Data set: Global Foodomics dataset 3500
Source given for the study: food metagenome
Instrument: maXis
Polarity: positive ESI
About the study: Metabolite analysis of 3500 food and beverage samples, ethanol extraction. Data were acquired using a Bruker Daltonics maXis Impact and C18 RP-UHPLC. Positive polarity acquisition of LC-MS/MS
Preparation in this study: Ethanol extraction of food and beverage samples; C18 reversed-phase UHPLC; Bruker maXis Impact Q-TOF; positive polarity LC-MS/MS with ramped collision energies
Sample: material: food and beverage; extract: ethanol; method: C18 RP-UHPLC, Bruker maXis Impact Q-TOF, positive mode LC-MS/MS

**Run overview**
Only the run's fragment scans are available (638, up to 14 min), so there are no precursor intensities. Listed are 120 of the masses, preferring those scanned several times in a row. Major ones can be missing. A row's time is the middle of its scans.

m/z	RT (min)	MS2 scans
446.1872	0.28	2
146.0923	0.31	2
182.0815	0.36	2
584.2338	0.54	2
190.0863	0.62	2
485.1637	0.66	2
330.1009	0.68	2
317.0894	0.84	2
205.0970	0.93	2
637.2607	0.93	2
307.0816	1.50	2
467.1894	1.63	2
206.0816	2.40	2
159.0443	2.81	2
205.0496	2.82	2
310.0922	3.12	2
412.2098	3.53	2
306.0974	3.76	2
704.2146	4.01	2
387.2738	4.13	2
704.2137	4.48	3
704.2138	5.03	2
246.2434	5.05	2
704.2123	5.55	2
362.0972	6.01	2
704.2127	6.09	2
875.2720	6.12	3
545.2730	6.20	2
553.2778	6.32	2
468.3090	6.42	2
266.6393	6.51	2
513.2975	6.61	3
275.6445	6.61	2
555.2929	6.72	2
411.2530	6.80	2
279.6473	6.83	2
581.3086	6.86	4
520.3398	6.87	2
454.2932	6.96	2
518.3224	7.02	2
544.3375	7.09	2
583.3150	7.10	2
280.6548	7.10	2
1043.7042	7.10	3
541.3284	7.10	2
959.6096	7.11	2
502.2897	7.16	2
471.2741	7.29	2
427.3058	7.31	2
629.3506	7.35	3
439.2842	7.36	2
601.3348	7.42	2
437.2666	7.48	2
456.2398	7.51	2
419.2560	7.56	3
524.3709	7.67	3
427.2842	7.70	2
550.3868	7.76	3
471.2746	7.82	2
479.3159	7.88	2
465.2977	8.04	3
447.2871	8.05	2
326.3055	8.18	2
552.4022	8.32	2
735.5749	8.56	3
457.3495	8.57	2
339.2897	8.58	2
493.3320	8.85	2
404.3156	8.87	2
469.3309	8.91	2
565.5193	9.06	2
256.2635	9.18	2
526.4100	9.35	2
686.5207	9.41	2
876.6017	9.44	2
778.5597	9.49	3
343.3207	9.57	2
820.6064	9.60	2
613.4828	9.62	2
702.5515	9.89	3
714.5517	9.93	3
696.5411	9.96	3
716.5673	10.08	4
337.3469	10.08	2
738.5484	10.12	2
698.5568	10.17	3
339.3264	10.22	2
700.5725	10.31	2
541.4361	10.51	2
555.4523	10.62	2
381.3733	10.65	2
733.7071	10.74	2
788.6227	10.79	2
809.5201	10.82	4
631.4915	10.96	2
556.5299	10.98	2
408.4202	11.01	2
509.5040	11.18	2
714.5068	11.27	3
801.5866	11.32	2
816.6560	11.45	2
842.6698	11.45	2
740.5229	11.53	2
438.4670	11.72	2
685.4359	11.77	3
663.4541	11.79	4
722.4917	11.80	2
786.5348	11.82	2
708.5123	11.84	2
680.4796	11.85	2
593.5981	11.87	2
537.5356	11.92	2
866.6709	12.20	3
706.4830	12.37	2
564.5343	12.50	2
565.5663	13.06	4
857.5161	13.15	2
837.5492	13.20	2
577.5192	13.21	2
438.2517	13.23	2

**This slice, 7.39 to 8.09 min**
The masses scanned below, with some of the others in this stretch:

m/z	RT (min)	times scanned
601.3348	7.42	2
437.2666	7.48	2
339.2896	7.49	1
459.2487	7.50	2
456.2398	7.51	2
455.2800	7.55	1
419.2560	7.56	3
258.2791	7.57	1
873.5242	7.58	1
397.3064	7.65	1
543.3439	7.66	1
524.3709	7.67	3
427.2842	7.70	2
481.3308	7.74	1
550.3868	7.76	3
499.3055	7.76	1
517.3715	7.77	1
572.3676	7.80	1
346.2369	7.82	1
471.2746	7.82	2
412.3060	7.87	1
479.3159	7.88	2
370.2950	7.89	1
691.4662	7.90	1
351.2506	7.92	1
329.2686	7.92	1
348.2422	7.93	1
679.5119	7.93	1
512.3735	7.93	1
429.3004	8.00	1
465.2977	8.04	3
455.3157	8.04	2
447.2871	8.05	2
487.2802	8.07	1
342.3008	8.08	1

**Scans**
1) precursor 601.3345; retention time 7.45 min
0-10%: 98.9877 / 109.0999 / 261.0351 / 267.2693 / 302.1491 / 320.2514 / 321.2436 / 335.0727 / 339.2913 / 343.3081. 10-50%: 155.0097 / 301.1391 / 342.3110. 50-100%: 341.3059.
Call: Probably LPI 18:0, C27H53O12P, as [M+H]+. This scan alone may not settle the call.
Assigned peaks: 155.0097 C3H8O5P+ | 335.0727 C9H20O11P+ | 341.3059 C21H41O3+

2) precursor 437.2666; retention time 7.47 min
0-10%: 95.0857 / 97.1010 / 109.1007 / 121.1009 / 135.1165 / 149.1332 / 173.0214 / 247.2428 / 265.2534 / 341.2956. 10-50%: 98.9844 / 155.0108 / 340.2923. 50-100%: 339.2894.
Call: Tentative: LPA 18:1 (C21H41O7P, [M+H]+).
Assigned peaks: 95.0857 C7H11+ | 97.1010 C7H13+ | 98.9844 H4O4P+ | 109.1007 C8H13+ | 121.1009 C9H13+ | 135.1165 C10H15+ | 149.1332 C11H17+ | 155.0108 C3H8O5P+ | 173.0214 C3H10O6P+ | 247.2428 C18H31+ | 265.2534 C18H33O+ | 339.2894 C21H39O3+ (H3PO4 lost)

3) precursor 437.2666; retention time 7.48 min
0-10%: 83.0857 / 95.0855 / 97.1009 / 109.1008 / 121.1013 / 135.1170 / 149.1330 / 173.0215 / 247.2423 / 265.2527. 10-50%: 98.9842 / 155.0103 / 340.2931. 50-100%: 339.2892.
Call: [M+H]+ of C21H41O7P. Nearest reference: LPA 18:1; the fit is partial.
Assigned peaks: 83.0857 C6H11+ | 95.0855 C7H11+ | 97.1009 C7H13+ | 98.9842 H4O4P+ | 109.1008 C8H13+ | 121.1013 C9H13+ | 135.1170 C10H15+ | 149.1330 C11H17+ | 155.0103 C3H8O5P+ | 173.0215 C3H10O6P+ | 247.2423 C18H31+ | 265.2527 C18H33O+ | 339.2892 C21H39O3+ (H3PO4 lost)

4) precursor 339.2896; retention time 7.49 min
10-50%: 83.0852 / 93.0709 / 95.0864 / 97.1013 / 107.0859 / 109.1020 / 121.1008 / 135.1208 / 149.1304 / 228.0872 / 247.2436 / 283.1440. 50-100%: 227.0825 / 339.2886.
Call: The ion is C21H39O3+. Possibly formed in the source.

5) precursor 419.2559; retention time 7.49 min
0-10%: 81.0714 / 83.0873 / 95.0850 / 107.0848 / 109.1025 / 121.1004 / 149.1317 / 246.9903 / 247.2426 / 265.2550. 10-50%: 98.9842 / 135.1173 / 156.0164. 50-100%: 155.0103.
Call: The ion is C21H40O6P+.
Assigned peaks: 95.0850 C7H11+ | 98.9842 H4O4P+ | 107.0848 C8H11+ | 121.1004 C9H13+ | 135.1173 C10H15+ | 149.1317 C11H17+ | 155.0103 C3H8O5P+ | 247.2426 C18H31+

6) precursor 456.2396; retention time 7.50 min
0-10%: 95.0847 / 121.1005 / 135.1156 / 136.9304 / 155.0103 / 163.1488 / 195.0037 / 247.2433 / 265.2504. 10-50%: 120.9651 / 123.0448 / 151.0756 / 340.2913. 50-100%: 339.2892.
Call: Small ions: 151.0756 C9H11O2+, 121.1005 C9H13+.

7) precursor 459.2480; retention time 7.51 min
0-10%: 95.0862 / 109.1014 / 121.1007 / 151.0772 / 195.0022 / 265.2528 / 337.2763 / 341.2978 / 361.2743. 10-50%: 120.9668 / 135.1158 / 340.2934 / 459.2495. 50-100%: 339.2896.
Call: Comes out with scan 2, and the two masses fit one molecule, C21H41O7P, as [M+H]+ there and [M+Na]+ here. The ion is then C21H41NaO7P+.

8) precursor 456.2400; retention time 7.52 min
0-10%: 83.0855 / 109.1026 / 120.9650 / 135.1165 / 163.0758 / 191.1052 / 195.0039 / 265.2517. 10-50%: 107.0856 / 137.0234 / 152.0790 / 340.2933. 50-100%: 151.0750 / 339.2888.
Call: Small ions: 135.1165 C10H15+, 107.0856 C8H11+, 83.0855 C6H11+.

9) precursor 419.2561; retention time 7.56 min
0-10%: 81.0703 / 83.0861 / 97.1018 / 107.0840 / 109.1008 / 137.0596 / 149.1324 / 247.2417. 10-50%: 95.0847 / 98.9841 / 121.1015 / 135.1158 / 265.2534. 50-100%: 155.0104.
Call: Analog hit: LPA 18:1 | [M+H]+ | delta -18.0106 | -H2O. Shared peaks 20, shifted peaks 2. That gives C21H40O6P+. The scaffold is a hypothesis.
Assigned peaks: 81.0703 C6H9+ | 83.0861 C6H11+ | 95.0847 C7H11+ | 97.1018 C7H13+ | 98.9841 H4O4P+ | 109.1008 C8H13+ | 121.1015 C9H13+ | 135.1158 C10H15+ | 149.1324 C11H17+ | 155.0104 C3H8O5P+ | 247.2417 C18H31+ | 265.2534 C18H33O+

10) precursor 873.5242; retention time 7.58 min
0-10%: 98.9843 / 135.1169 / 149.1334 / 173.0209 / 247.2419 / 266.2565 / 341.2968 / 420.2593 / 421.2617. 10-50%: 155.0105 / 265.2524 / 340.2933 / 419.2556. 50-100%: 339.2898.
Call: Ion formula probably C42H83O14P2+. Another ion of the same compound would help confirm this.
Assigned peaks: 155.0105 C3H8O5P+ | 173.0209 C3H10O6P+ | 247.2419 C18H31+ | 265.2524 C18H33O+ | 339.2898 C21H39O3+ | 419.2556 C21H40O6P+

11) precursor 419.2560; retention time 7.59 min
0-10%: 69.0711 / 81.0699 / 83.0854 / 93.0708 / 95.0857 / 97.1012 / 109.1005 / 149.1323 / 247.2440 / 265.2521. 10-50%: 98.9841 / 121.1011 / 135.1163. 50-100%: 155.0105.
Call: [M+H]+ of C21H39O6P; a weak lead is CPA(18:1(9Z)/0:0), CCCCCCCCC=CCCCCCCCC(=O)OCC1COP(=O)(O)O1 or something close to it.
Assigned peaks: 81.0699 C6H9+ | 83.0854 C6H11+ | 95.0857 C7H11+ | 97.1012 C7H13+ | 98.9841 H4O4P+ | 109.1005 C8H13+ | 121.1011 C9H13+ | 135.1163 C10H15+ | 149.1323 C11H17+ | 155.0105 C3H8O5P+ | 265.2521 C18H33O+

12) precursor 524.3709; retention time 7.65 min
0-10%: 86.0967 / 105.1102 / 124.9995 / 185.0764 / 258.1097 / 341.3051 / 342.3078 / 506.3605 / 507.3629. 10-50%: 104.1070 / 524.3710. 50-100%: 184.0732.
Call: Level 3: LPC 18:0 | C26H54NO7P | [M+H]+.
Assigned peaks: 104.1070 C5H14NO+ | 124.9995 C2H6O4P+ | 184.0732 C5H15NO4P+ | 341.3051 C21H41O3+ | 506.3605 C26H53NO6P+ (H2O lost) | 524.3710 C26H55NO7P+ precursor

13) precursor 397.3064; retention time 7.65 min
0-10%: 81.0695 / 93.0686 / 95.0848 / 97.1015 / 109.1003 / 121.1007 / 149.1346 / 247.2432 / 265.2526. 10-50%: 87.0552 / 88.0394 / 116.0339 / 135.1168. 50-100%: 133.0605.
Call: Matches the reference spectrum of FA 18:1 amide of asparagine: C22H40N2O4, ion [M+H]+. The chain is known only by its carbons and double bonds.
Assigned peaks: 81.0695 C6H9+ | 87.0552 C3H7N2O+ | 88.0394 C3H6NO2+ | 95.0848 C7H11+ | 97.1015 C7H13+ | 109.1003 C8H13+ | 116.0339 C4H6NO3+ | 121.1007 C9H13+ | 133.0605 C4H9N2O3+ | 135.1168 C10H15+ | 265.2526 C18H33O+

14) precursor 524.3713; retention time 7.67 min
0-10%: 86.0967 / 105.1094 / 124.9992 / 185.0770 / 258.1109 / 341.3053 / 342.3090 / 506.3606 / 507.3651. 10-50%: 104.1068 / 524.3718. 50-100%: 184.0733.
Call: [M+H]+ of LPC 18:0, C26H54NO7P (rule-based lipid annotation).
Assigned peaks: 104.1068 C5H14NO+ | 124.9992 C2H6O4P+ | 184.0733 C5H15NO4P+ | 341.3053 C21H41O3+ | 506.3606 C26H53NO6P+ (H2O lost) | 524.3718 C26H55NO7P+ precursor

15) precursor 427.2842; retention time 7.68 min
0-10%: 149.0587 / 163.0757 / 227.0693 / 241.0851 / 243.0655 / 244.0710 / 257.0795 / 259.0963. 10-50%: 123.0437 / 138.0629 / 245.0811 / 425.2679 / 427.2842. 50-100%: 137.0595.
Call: Ion C27H39O4+, likely [M+H]+ of C27H38O4; structure open.
Chance of each structure for C27H38O4 [M+H]+: 0.11 Cc1c(O)cc(CCCCCCCC=CCCCCCc2cc(O)cc(O)c2)cc1O | 0.03 COc1cc(O)cc(CCCCCCCCCC=CCCCc2cc(O)cc(O)c2)c1 (in silico) | 0.86 none of these
Assigned peaks: 123.0437 C7H7O2+ | 137.0595 C8H9O2+ | 149.0587 C9H9O2+ | 163.0757 C10H11O2+ | 227.0693 C14H11O3+ | 241.0851 C15H13O3+ | 243.0655 C14H11O4+ | 245.0811 C14H13O4+ | 257.0795 C15H13O4+ | 259.0963 C15H15O4+ | 427.2842 C27H39O4+ precursor

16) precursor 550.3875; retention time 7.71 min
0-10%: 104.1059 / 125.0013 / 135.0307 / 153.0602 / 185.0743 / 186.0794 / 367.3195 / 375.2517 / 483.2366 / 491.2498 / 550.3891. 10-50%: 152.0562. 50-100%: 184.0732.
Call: Ion C28H57NO7P+, likely [M+H]+ of C28H56NO7P; structure open. Class: Glycerophospholipids.
Assigned peaks: 184.0732 C5H15NO4P+ | 550.3891 C28H57NO7P+ precursor

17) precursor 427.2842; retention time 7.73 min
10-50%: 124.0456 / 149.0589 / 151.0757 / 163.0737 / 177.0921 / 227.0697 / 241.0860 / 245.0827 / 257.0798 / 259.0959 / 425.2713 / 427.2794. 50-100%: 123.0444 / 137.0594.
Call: Ion C27H39O4+, likely [M+H]+ of C27H38O4; structure open.
Chance of each structure for C27H38O4 [M+H]+: 0.11 Cc1c(O)cc(CCCCCCCC=CCCCCCc2cc(O)cc(O)c2)cc1O | 0.03 COc1cc(O)cc(CCCCCCCCCC=CCCCc2cc(O)cc(O)c2)c1 (in silico) | 0.86 none of these
Assigned peaks: 123.0444 C7H7O2+ | 137.0594 C8H9O2+ | 149.0589 C9H9O2+ | 151.0757 C9H11O2+ | 227.0697 C14H11O3+ | 241.0860 C15H13O3+ | 257.0798 C15H13O4+ | 259.0959 C15H15O4+ | 427.2794 C27H39O4+ precursor

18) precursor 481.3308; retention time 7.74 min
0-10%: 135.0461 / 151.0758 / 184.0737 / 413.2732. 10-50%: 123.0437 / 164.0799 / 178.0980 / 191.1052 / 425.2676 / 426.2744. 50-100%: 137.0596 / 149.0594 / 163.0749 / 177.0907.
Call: The ion is C31H45O4+.
Assigned peaks: 123.0437 C7H7O2+ | 137.0596 C8H9O2+ | 149.0594 C9H9O2+ | 151.0758 C9H11O2+ | 163.0749 C10H11O2+ | 177.0907 C11H13O2+ | 178.0980 C11H14O2+• | 425.2676 C27H37O4+ (C4H8 lost) | 426.2744 C27H38O4+•

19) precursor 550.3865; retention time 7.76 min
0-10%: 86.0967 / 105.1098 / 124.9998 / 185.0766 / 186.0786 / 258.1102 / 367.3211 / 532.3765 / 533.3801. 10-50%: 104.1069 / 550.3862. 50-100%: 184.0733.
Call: lysophosphatidylcholine; LPC 20:1; C28H56NO7P; [M+H]+.
Assigned peaks: 104.1069 C5H14NO+ | 124.9998 C2H6O4P+ | 184.0733 C5H15NO4P+ | 532.3765 C28H55NO6P+ (H2O lost) | 550.3862 C28H57NO7P+ precursor

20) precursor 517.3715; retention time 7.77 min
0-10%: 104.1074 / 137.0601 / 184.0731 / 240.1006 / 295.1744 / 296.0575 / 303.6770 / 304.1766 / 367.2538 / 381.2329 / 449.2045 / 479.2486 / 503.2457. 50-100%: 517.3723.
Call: Small ions: 137.0601 C8H9O2+, 104.1074 C5H14NO+. Commonly read as 104.1074 (choline), though other structures fit.

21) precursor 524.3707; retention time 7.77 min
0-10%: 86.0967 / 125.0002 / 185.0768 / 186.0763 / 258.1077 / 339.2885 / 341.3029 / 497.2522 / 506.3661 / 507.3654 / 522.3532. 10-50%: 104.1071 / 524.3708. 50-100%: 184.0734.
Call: Level 3: LPC 18:0 | C26H54NO7P | [M+H]+.
Assigned peaks: 104.1071 C5H14NO+ | 125.0002 C2H6O4P+ | 184.0734 C5H15NO4P+ | 524.3708 C26H55NO7P+ precursor

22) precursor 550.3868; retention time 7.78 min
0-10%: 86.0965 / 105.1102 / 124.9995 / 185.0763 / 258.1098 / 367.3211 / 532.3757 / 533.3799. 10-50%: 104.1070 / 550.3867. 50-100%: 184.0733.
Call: Level 3: LPC 20:1 | C28H56NO7P | [M+H]+. Double-bond position and branching are not determined.
Assigned peaks: 104.1070 C5H14NO+ | 124.9995 C2H6O4P+ | 184.0733 C5H15NO4P+ | 532.3757 C28H55NO6P+ (H2O lost) | 550.3867 C28H57NO7P+ precursor

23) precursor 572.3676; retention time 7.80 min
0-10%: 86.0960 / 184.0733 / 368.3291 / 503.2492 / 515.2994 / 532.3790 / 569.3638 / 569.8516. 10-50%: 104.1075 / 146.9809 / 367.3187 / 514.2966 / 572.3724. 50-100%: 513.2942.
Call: Elutes with scan 19, and the two masses fit one molecule, C28H56NO7P, as [M+H]+ there and [M+Na]+ here. That would make the ion C28H56NNaO7P+.
Assigned peaks: 86.0960 C5H12N+ | 104.1075 C5H14NO+ | 146.9809 C2H5NaO4P+ | 367.3187 C21H44NaO3+ | 513.2942 C25H47NaO7P+ (C3H9N lost) | 572.3724 C28H56NNaO7P+ precursor

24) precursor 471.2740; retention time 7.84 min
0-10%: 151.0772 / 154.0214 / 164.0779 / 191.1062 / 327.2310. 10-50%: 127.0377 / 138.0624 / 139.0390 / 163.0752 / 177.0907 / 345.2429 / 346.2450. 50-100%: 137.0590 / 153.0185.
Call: Ion C28H39O6+, likely [M+H]+ of C28H38O6; structure open. Class: Organooxygen compounds.
Assigned peaks: 137.0590 C8H9O2+ | 139.0390 C7H7O3+ | 153.0185 C7H5O4+ | 163.0752 C10H11O2+ | 177.0907 C11H13O2+ | 191.1062 C12H15O2+ | 327.2310 C22H31O2+ | 345.2429 C22H33O3+

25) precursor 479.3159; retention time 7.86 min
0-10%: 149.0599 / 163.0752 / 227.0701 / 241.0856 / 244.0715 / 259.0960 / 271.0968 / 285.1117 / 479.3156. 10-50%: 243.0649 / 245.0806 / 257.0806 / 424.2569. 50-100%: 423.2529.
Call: The ion is C31H43O4+.
Assigned peaks: 149.0599 C9H9O2+ | 163.0752 C10H11O2+ | 227.0701 C14H11O3+ | 241.0856 C15H13O3+ | 243.0649 C14H11O4+ | 245.0806 C14H13O4+ | 257.0806 C15H13O4+ | 259.0960 C15H15O4+ | 271.0968 C16H15O4+ | 285.1117 C17H17O4+ | 423.2529 C27H35O4+ (C4H8 lost) | 479.3156 C31H43O4+ precursor

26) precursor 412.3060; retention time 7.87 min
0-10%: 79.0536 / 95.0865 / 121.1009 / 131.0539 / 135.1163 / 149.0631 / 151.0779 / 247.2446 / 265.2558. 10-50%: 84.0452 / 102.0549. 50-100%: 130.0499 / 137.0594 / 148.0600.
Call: Tentatively the lipid FA 18:1 amide of glutamic acid (C23H41NO5, [M+H]+).
Assigned peaks: 84.0452 C4H6NO+ | 102.0549 C4H8NO2+ | 121.1009 C9H13+ | 130.0499 C5H8NO3+ | 135.1163 C10H15+ | 137.0594 C8H9O2+ | 148.0600 C5H10NO4+

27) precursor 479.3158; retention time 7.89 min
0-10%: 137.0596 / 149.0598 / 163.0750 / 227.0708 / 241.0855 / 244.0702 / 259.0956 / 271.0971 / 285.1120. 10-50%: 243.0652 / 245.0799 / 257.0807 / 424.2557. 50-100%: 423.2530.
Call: The ion is C31H43O4+.
Assigned peaks: 137.0596 C8H9O2+ | 149.0598 C9H9O2+ | 163.0750 C10H11O2+ | 227.0708 C14H11O3+ | 241.0855 C15H13O3+ | 243.0652 C14H11O4+ | 245.0799 C14H13O4+ | 257.0807 C15H13O4+ | 259.0956 C15H15O4+ | 271.0971 C16H15O4+ | 285.1120 C17H17O4+ | 423.2530 C27H35O4+ (C4H8 lost)

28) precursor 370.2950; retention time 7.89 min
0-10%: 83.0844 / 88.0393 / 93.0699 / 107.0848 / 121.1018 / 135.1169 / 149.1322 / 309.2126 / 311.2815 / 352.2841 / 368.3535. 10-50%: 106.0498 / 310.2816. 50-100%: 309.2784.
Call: The ion is C21H40NO4+.
Assigned peaks: 106.0498 C3H8NO3+ | 309.2784 C20H37O2+ (CH3NO2 lost)

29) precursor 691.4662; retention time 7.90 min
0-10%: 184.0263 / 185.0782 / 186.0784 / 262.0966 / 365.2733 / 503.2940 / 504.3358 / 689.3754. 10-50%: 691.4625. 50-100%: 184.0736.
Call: Ion formula probably C35H68N2O9P+. Another ion of the same compound would help confirm this.
Assigned peaks: 184.0736 C5H15NO4P+ | 691.4625 C35H68N2O9P+ precursor

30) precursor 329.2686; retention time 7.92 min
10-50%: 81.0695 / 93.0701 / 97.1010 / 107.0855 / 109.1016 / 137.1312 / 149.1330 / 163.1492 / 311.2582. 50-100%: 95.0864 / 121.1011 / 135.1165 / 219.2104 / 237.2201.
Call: Ion C19H37O4+, likely [M+H]+ of C19H36O4; structure open.
Assigned peaks: 81.0695 C6H9+ | 93.0701 C7H9+ | 95.0864 C7H11+ | 97.1010 C7H13+ | 107.0855 C8H11+ | 109.1016 C8H13+ | 121.1011 C9H13+ | 135.1165 C10H15+ | 149.1330 C11H17+ | 219.2104 C16H27+ | 237.2201 C16H29O+ (C3H8O3 lost) | 311.2582 C19H35O3+ (H2O lost)

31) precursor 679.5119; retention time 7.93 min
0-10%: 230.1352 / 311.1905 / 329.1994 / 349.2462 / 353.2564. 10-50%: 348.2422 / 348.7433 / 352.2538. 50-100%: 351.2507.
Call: Comes out with scan 30, and together they fit one molecule, C19H36O4, as [M+H]+ there and [2M+Na]+ here. [2M+Na]+ of MG 16:1, C19H36O4. Another ion of the same compound would help confirm this.
Assigned peaks: 351.2507 C19H36NaO4+

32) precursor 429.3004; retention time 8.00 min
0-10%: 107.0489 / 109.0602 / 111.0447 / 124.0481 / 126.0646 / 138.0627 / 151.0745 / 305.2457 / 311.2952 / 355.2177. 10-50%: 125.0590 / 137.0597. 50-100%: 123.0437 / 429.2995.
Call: Ion C27H41O4+, likely [M+H]+ of C27H40O4; structure open.
Chance of each structure for C27H40O4 [M+H]+: 0.19 bisgravillol, COc1cc(O)cc(CCCCCCCCCCCCCCc2cc(O)cc(O)c2)c1 | 0.05 Cc1c(O)cc(CCCCCCCCCCCCCCc2cc(O)cc(O)c2)cc1O | 0.04 Oc1cc(O)cc(CCCCCCCCCCCCCCCc2cc(O)cc(O)c2)c1 (in silico) | 0.72 none of these
Assigned peaks: 123.0437 C7H7O2+ | 125.0590 C7H9O2+ | 137.0597 C8H9O2+ | 429.2995 C27H41O4+ precursor

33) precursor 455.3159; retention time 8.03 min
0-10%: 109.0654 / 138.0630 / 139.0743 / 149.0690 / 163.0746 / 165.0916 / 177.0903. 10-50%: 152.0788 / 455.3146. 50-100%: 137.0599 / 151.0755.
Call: The ion is C29H43O4+. Class: Phenols.
Assigned peaks: 137.0599 C8H9O2+ | 151.0755 C9H11O2+ | 455.3146 C29H43O4+ precursor

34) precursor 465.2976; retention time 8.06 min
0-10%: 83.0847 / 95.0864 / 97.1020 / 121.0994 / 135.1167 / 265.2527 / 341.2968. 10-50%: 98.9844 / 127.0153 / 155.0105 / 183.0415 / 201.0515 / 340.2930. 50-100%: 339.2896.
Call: Ion C23H46O7P+, likely [M+H]+ of C23H45O7P; structure open. Class: Glycerophospholipids.
Chance of each structure for C23H45O7P [M+H]+: 0.48 CCCCCCCCC=CCCCCCCCC(=O)OCC(O)COP(=O)(O)OCC | 0.19 CCCCCCCCC=CCCCCCCCC(=O)OCC(O)COP(=O)(OC)OC | 0.33 none of these
Assigned peaks: 83.0847 C6H11+ | 95.0864 C7H11+ | 98.9844 H4O4P+ | 127.0153 C2H8O4P+ | 135.1167 C10H15+ | 155.0105 C3H8O5P+ | 183.0415 C5H12O5P+ | 201.0515 C5H14O6P+ | 339.2896 C21H39O3+

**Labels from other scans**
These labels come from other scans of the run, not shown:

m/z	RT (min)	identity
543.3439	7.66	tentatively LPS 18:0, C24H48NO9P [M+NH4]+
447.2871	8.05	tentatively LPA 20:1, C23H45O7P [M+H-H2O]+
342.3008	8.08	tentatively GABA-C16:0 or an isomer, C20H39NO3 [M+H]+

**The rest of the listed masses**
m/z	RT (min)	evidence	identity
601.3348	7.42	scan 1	likely LPI 18:0, C27H53O12P [M+H]+
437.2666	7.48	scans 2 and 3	tentatively LPA 18:1 or an isomer, C21H41O7P [M+H]+
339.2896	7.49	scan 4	probably C21H39O3+
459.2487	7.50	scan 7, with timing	probably [M+Na]+ of the molecule that gives 437.2666 (tentatively LPA 18:1 or an isomer)
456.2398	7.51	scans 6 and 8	unlabelled
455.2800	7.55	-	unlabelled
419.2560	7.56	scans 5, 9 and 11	tentatively CPA(18:1(9Z)/0:0) or an isomer, C21H39O6P [M+H]+
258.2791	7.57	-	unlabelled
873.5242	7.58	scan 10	tentatively C42H83O14P2+
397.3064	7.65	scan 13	putatively FA 18:1 amide of asparagine, C22H40N2O4 [M+H]+
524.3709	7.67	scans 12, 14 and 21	LPC 18:0, C26H54NO7P [M+H]+
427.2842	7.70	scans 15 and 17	probably C27H38O4 [M+H]+
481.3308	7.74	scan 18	C31H45O4+
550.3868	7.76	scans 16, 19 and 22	LPC 20:1, C28H56NO7P [M+H]+
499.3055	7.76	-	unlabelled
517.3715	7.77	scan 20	unlabelled
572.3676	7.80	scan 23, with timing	probably [M+Na]+ of the molecule that gives 550.3868 (LPC 20:1)
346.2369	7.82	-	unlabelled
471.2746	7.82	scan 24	probably C28H38O6 [M+H]+
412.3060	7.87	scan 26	tentatively FA 18:1 amide of glutamic acid, C23H41NO5 [M+H]+
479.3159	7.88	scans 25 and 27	C31H43O4+
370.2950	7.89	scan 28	C21H40NO4+
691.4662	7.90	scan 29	tentatively C35H68N2O9P+
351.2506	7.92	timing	probably [M+Na]+ of the molecule that gives 679.5119 (likely MG 16:1)
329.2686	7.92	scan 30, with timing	probably [M+H]+ of the molecule that gives 679.5119 (likely MG 16:1)
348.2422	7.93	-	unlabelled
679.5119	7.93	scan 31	likely MG 16:1, C19H36O4 [2M+Na]+
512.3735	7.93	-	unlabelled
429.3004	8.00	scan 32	probably C27H40O4 [M+H]+
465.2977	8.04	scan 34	probably C23H45O7P [M+H]+
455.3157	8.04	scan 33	C29H43O4+
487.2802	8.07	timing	probably [M+Na]+ of the molecule that gives 465.2977 (C23H45O7P)

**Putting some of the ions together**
- At 7.48 min, 2 masses probably come from one molecule, tentatively LPA 18:1 or an isomer (C21H41O7P): 437.2666 [M+H]+ and 459.2487 [M+Na]+.
- At 7.76 min, 2 masses probably come from one molecule, LPC 20:1 (C28H56NO7P): 550.3868 [M+H]+ and 572.3676 [M+Na]+.
- At 7.93 min, 3 masses probably come from one molecule, likely MG 16:1 (C19H36O4): 679.5119 [2M+Na]+, 329.2686 [M+H]+ and 351.2506 [M+Na]+.
- At 8.04 min, 2 masses probably come from one molecule, C23H45O7P: 465.2977 [M+H]+ and 487.2802 [M+Na]+.